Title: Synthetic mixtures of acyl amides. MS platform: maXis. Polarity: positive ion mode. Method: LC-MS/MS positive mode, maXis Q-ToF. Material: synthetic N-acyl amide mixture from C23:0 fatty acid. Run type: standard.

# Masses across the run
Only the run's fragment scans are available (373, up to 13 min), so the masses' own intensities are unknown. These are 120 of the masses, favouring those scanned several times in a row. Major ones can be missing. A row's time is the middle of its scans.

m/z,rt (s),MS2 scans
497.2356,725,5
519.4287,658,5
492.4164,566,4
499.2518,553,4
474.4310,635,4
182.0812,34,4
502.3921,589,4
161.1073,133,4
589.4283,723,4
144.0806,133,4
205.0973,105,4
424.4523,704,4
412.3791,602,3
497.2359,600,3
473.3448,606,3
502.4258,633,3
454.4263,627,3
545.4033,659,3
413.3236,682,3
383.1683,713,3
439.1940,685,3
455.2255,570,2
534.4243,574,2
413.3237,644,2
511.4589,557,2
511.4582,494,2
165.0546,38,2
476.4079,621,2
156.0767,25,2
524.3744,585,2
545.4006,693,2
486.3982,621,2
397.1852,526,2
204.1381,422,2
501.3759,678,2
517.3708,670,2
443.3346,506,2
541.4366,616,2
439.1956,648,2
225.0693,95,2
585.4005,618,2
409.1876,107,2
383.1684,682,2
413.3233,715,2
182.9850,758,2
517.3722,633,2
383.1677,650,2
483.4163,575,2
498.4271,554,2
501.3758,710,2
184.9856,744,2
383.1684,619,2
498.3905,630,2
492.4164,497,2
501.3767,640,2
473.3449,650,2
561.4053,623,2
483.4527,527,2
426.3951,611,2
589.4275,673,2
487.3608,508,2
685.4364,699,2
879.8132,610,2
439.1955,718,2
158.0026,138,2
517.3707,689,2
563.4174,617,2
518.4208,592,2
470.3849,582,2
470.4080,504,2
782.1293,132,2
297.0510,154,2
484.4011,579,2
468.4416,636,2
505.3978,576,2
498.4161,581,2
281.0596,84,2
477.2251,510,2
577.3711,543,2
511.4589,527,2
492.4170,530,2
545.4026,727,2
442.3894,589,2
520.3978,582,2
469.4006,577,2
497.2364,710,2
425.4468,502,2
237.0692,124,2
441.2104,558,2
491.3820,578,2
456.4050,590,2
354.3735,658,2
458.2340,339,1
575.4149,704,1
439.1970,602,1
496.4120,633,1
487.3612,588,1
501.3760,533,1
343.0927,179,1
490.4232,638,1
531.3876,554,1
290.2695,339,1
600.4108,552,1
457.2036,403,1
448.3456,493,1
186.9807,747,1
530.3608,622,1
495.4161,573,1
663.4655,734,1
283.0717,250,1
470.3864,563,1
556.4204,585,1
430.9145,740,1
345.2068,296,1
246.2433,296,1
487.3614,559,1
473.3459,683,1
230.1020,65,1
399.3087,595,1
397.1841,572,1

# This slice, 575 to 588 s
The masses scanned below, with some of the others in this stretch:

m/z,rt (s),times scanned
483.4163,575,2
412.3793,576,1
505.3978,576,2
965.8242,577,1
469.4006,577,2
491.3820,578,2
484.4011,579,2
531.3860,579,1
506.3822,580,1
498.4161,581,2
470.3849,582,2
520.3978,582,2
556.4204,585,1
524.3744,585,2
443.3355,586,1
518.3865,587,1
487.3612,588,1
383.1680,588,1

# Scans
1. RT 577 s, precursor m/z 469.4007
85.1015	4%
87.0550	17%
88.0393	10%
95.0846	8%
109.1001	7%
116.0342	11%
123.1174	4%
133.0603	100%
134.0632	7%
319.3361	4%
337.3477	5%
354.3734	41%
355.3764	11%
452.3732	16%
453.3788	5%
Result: Likely formula C27H52N2O4 ([M+H]+, ion C27H53N2O4+). Estimated probability 1.00. Class: Carboxylic acids and derivatives.
Candidates for C27H52N2O4 [M+H]+, with the chance of each:
- Asn-C23:0, CCCCCCCCCCCCCCCCCCCCCCC(=O)NC(CC(N)=O)C(=O)O (in silico): 0.11
- none of these: 0.89
Peak assignments:
- 85.1015: C6H13+
- 87.0550: C3H7N2O+
- 88.0393: C3H6NO2+
- 95.0846: C7H11+
- 109.1001: C8H13+
- 116.0342: C4H6NO3+
- 123.1174: C9H15+
- 133.0603: C4H9N2O3+
- 319.3361: C23H43+
- 354.3734: C23H48NO+
- 452.3732: C27H50NO4+ (NH3 lost)

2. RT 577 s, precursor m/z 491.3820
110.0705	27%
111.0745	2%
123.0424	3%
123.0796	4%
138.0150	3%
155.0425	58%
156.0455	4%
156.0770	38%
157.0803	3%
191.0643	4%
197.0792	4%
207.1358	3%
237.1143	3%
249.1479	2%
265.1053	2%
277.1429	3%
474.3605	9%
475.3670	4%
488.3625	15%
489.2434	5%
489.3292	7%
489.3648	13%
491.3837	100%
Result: Comes out with scan 1, and the two masses fit one molecule, C27H52N2O4, as [M+H]+ there and [M+Na]+ here. That would make the ion C27H52N2NaO4+.
Peak assignments:
- 123.0796: C8H11O+
- 138.0150: C4H5NNaO3+
- 155.0425: C4H8N2NaO3+
- 207.1358: C11H20NaO2+
- 249.1479: C15H21O3+
- 491.3837: C27H52N2NaO4+ (precursor)

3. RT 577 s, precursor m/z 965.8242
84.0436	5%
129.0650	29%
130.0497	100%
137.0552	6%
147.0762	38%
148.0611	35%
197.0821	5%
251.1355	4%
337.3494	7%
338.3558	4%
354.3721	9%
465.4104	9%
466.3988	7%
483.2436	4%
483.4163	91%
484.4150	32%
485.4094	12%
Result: Likely formula C28H54N2O4 ([2M+H]+, ion C56H109N4O8+). This ion alone may not settle the call. Estimated probability 0.79.
Peak assignments:
- 84.0436: C4H6NO+
- 129.0650: C5H9N2O2+
- 130.0497: C5H8NO3+
- 137.0552: C3H9N2O4+
- 147.0762: C5H11N2O3+
- 148.0611: C5H10NO4+
- 197.0821: C11H9N4+
- 354.3721: C23H48NO+
- 466.3988: C27H52N3O3+
- 483.4163: C28H55N2O4+
- 484.4150: C32H54NO2+
- 485.4094: C31H53N2O2+

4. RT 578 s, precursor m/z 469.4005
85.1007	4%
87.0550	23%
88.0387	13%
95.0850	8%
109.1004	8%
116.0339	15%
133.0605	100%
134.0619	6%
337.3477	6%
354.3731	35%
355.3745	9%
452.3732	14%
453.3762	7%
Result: Likely formula C27H52N2O4 ([M+H]+, ion C27H53N2O4+). Estimated probability 1.00. Class: Carboxylic acids and derivatives.
Candidates for C27H52N2O4 [M+H]+, with the chance of each:
- Asn-C23:0, CCCCCCCCCCCCCCCCCCCCCCC(=O)NC(CC(N)=O)C(=O)O (in silico): 0.11
- none of these: 0.89
Peak assignments:
- 85.1007: C6H13+
- 87.0550: C3H7N2O+
- 88.0387: C3H6NO2+
- 95.0850: C7H11+
- 109.1004: C8H13+
- 116.0339: C4H6NO3+
- 133.0605: C4H9N2O3+
- 354.3731: C23H48NO+
- 452.3732: C27H50NO4+ (NH3 lost)

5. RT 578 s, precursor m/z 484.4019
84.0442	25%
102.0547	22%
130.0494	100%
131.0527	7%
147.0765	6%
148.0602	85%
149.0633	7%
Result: [M+H]+ of C28H53NO5; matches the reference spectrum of CCCCCCCCCCCCCCCCCCCCCCC(=O)NC(CCC(=O)O)C(=O)O. Branching and double-bond position are not determined by this spectrum.
Peak assignments:
- 84.0442: C4H6NO+
- 102.0547: C4H8NO2+
- 130.0494: C5H8NO3+
- 148.0602: C5H10NO4+

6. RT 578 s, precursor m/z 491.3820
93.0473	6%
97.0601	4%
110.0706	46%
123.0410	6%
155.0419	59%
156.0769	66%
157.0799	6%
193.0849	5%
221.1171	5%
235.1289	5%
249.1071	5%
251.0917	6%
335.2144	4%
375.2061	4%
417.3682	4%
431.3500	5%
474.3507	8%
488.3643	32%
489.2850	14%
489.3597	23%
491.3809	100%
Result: Elutes with scan 1, and together they fit one molecule, C27H52N2O4, as [M+H]+ there and [M+Na]+ here. So this ion is probably C27H52N2NaO4+.
Peak assignments:
- 155.0419: C4H8N2NaO3+
- 193.0849: C11H13O3+
- 221.1171: C13H17O3+
- 431.3500: C26H48NaO3+ (CH4N2O lost)
- 491.3809: C27H52N2NaO4+ (precursor)

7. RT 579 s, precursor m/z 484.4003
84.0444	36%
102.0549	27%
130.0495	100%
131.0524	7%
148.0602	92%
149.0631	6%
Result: Level 2: C28H53NO5 | [M+H]+ | C(CCCCCCC)CCCCCCCCCCCCCCC(=O)NC(CCC(=O)O)C(=O)O Chain, branch and double-bond positions are not determined.
Peak assignments:
- 84.0444: C4H6NO+
- 102.0549: C4H8NO2+
- 130.0495: C5H8NO3+
- 148.0602: C5H10NO4+

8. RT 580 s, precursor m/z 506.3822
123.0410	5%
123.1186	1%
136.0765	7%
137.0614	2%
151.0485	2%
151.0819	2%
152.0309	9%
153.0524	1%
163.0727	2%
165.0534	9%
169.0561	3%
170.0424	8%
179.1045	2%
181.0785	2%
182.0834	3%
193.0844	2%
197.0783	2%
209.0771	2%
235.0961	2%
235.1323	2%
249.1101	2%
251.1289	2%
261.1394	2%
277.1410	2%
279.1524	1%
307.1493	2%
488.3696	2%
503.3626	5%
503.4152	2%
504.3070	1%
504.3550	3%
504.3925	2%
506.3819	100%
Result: Comes out with scan 5, and together they fit one molecule, C28H53NO5, as [M+H]+ there and [M+Na]+ here. The ion is then C28H53NNaO5+.
Peak assignments:
- 152.0309: C5H7NNaO3+
- 153.0524: C6H10NaO3+
- 163.0727: C8H12NaO2+
- 165.0534: C9H9O3+
- 170.0424: C5H9NNaO4+
- 179.1045: C9H16NaO2+
- 197.0783: C8H14NaO4+
- 235.1323: C14H19O3+
- 249.1101: C12H18NaO4+
- 277.1410: C14H22NaO4+
- 488.3696: C28H51NNaO4+ (H2O lost)
- 506.3819: C28H53NNaO5+ (precursor)

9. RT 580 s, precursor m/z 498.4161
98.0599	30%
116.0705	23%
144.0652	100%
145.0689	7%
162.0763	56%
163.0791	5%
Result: C29H55NO5, [M+H]+, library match (level 2). SMILES CCCCCCCCCCCCCCCCCCCCCCC(=O)NC(CCCC(=O)O)C(=O)O The spectrum does not place double bonds or branches.
Peak assignments:
- 98.0599: C5H8NO+
- 116.0705: C5H10NO2+
- 144.0652: C6H10NO3+
- 162.0763: C6H12NO4+

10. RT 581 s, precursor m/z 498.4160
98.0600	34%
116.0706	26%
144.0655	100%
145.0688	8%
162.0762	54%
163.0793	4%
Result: Level 2: C29H55NO5 | [M+H]+ | CCCCCCCCCCCCCCCCCCCCCCC(=O)NC(CCCC(=O)O)C(=O)O The spectrum does not place double bonds or branches.
Peak assignments:
- 98.0600: C5H8NO+
- 116.0706: C5H10NO2+
- 144.0655: C6H10NO3+
- 162.0762: C6H12NO4+

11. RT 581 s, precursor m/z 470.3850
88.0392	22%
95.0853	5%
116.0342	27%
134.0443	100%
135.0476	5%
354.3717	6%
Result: Likely formula C27H51NO5 ([M+H]+, ion C27H52NO5+). Estimated probability 0.99. Class: Carboxylic acids and derivatives.
Candidates for C27H51NO5 [M+H]+, with the chance of each:
- 2-(tricosanoylamino)butanedioic acid, CCCCCCCCCCCCCCCCCCCCCCC(=O)NC(CC(=O)O)C(=O)O (in silico): 0.11
- none of these: 0.89
Peak assignments:
- 88.0392: C3H6NO2+
- 95.0853: C7H11+
- 116.0342: C4H6NO3+
- 134.0443: C4H8NO4+
- 354.3717: C23H48NO+

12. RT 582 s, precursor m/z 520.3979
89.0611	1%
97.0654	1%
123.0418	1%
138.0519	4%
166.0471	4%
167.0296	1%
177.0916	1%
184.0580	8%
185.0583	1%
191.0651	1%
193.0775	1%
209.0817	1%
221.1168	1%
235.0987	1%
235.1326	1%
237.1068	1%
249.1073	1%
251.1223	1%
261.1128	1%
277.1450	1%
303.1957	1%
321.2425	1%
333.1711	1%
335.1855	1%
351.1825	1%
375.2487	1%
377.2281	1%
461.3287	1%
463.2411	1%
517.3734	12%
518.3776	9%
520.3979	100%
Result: Appears at about the same time as scan 9, and together they fit one molecule, C29H55NO5, as [M+H]+ there and [M+Na]+ here. The ion is then C29H55NNaO5+.

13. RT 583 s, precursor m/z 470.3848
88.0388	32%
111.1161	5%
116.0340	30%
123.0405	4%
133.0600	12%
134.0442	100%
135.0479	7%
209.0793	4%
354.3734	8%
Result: Likely formula C27H51NO5 ([M+H]+, ion C27H52NO5+). Estimated probability 0.98. Class: Carboxylic acids and derivatives.
Candidates for C27H51NO5 [M+H]+, with the chance of each:
- 2-(tricosanoylamino)butanedioic acid, CCCCCCCCCCCCCCCCCCCCCCC(=O)NC(CC(=O)O)C(=O)O (in silico): 0.11
- none of these: 0.89
Peak assignments:
- 88.0388: C3H6NO2+
- 111.1161: C8H15+
- 116.0340: C4H6NO3+
- 134.0442: C4H8NO4+
- 354.3734: C23H48NO+

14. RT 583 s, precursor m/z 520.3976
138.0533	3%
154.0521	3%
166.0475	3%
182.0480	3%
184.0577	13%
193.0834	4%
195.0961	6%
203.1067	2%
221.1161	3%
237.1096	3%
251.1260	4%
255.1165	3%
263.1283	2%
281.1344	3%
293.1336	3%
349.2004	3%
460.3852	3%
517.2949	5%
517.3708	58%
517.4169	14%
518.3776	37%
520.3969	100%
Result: Elutes with scan 9, and together they fit one molecule, C29H55NO5, as [M+H]+ there and [M+Na]+ here. The ion is then C29H55NNaO5+.

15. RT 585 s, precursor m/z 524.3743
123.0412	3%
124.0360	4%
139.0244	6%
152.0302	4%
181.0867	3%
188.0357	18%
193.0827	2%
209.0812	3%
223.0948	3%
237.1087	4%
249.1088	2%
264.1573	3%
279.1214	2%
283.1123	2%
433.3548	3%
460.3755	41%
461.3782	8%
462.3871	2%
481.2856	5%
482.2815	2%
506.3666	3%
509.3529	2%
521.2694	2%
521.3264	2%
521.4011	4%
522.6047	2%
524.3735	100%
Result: Likely formula C28H55NO4S ([M+Na]+, ion C28H55NNaO4S+). Estimated probability 0.91. Class: Carboxylic acids and derivatives. This ion alone may not settle the call.
Peak assignments:
- 124.0360: C4H7NNaO2+
- 188.0357: C5H11NNaO3S+
- 193.0827: C9H14NaO3+
- 237.1087: C11H18NaO4+
- 264.1573: C13H23NNaO3+
- 460.3755: C27H51NNaO3+ (CH4OS lost)
- 524.3735: C28H55NNaO4S+ (precursor)

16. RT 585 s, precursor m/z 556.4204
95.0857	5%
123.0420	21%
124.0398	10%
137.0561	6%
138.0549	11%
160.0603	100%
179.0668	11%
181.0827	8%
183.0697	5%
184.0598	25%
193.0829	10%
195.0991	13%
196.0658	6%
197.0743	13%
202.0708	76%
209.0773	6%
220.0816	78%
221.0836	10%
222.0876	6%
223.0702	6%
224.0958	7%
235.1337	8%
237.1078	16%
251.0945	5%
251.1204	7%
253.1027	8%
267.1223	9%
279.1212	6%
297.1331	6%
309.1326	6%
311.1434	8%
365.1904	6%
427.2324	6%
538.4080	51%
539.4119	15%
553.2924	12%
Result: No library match. No formula scored well. Losses from the precursor: H2O to 538.4080. Fragments with one fitting formula: 160.0603 C6H10NO4+, 138.0549 C7H8NO2+, 95.0857 C7H11+.

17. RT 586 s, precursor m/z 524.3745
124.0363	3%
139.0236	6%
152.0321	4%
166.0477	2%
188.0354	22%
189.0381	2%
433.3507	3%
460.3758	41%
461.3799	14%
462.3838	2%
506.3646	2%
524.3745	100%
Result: Likely formula C28H55NO4S ([M+Na]+, ion C28H55NNaO4S+). Estimated probability 0.92. Class: Carboxylic acids and derivatives. This ion alone may not settle the call.
Peak assignments:
- 124.0363: C4H7NNaO2+
- 152.0321: C5H7NNaO3+
- 166.0477: C6H9NNaO3+
- 188.0354: C5H11NNaO3S+
- 460.3758: C27H51NNaO3+ (CH4OS lost)
- 506.3646: C28H53NNaO3S+ (H2O lost)
- 524.3745: C28H55NNaO4S+ (precursor)

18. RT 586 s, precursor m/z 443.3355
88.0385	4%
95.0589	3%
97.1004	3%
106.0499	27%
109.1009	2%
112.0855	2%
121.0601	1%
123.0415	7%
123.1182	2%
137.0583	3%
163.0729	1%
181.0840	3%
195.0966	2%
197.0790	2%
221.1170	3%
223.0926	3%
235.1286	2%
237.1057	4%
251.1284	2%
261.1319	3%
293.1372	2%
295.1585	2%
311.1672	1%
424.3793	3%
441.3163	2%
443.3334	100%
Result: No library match. No formula scored well. Fragments with one fitting formula: 109.1009 C8H13+, 106.0499 C3H8NO3+, 97.1004 C7H13+, 88.0385 C3H6NO2+.

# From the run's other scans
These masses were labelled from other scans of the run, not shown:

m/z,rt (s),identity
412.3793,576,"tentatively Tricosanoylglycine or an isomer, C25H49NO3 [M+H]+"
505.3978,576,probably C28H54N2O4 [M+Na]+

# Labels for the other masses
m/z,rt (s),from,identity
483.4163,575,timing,probably [M+H]+ of the molecule that gives 505.3978 (C28H54N2O4)
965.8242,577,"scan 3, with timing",probably [2M+H]+ of the molecule that gives 505.3978 (C28H54N2O4)
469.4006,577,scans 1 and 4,probably C27H52N2O4 [M+H]+
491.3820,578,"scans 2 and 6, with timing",probably [M+Na]+ of the molecule that gives 469.4006 (C27H52N2O4)
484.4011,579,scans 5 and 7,"putatively CCCCCCCCCCCCCCCCCCCCCCC(=O)NC(CCC(=O)O)C(=O)O or an isomer, C28H53NO5 [M+H]+"
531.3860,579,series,"likely a PEG-type polymer or detergent, in a series 44.026 Da apart in neutral mass"
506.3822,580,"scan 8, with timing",probably [M+Na]+ of the molecule that gives 484.4011 (C28H53NO5)
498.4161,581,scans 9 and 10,"putatively CCCCCCCCCCCCCCCCCCCCCCC(=O)NC(CCCC(=O)O)C(=O)O or an isomer, C29H55NO5 [M+H]+"
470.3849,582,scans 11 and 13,probably C27H51NO5 [M+H]+
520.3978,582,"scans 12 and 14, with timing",probably [M+Na]+ of the molecule that gives 498.4161 (C29H55NO5)
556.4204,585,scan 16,unassigned
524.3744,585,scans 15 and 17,probably C28H55NO4S [M+Na]+
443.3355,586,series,"likely a PEG-type polymer or detergent, in a series 44.026 Da apart in neutral mass"
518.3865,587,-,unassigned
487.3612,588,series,"likely a PEG-type polymer or detergent, in a series 44.026 Da apart in neutral mass"
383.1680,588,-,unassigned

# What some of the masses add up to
- At 576 s, 3 masses probably come from one molecule, C28H54N2O4: 505.3978 [M+Na]+, 483.4163 [M+H]+ and 965.8242 [2M+H]+.
- At 577 s, 2 masses probably come from one molecule, C27H52N2O4: 469.4006 [M+H]+ and 491.3820 [M+Na]+.
- At 579 s, 2 masses probably come from one molecule, putatively CCCCCCCCCCCCCCCCCCCCCCC(=O)NC(CCC(=O)O)C(=O)O or an isomer (C28H53NO5): 484.4011 [M+H]+ and 506.3822 [M+Na]+.
- At 581 s, 2 masses probably come from one molecule, putatively CCCCCCCCCCCCCCCCCCCCCCC(=O)NC(CCCC(=O)O)C(=O)O or an isomer (C29H55NO5): 498.4161 [M+H]+ and 520.3978 [M+Na]+.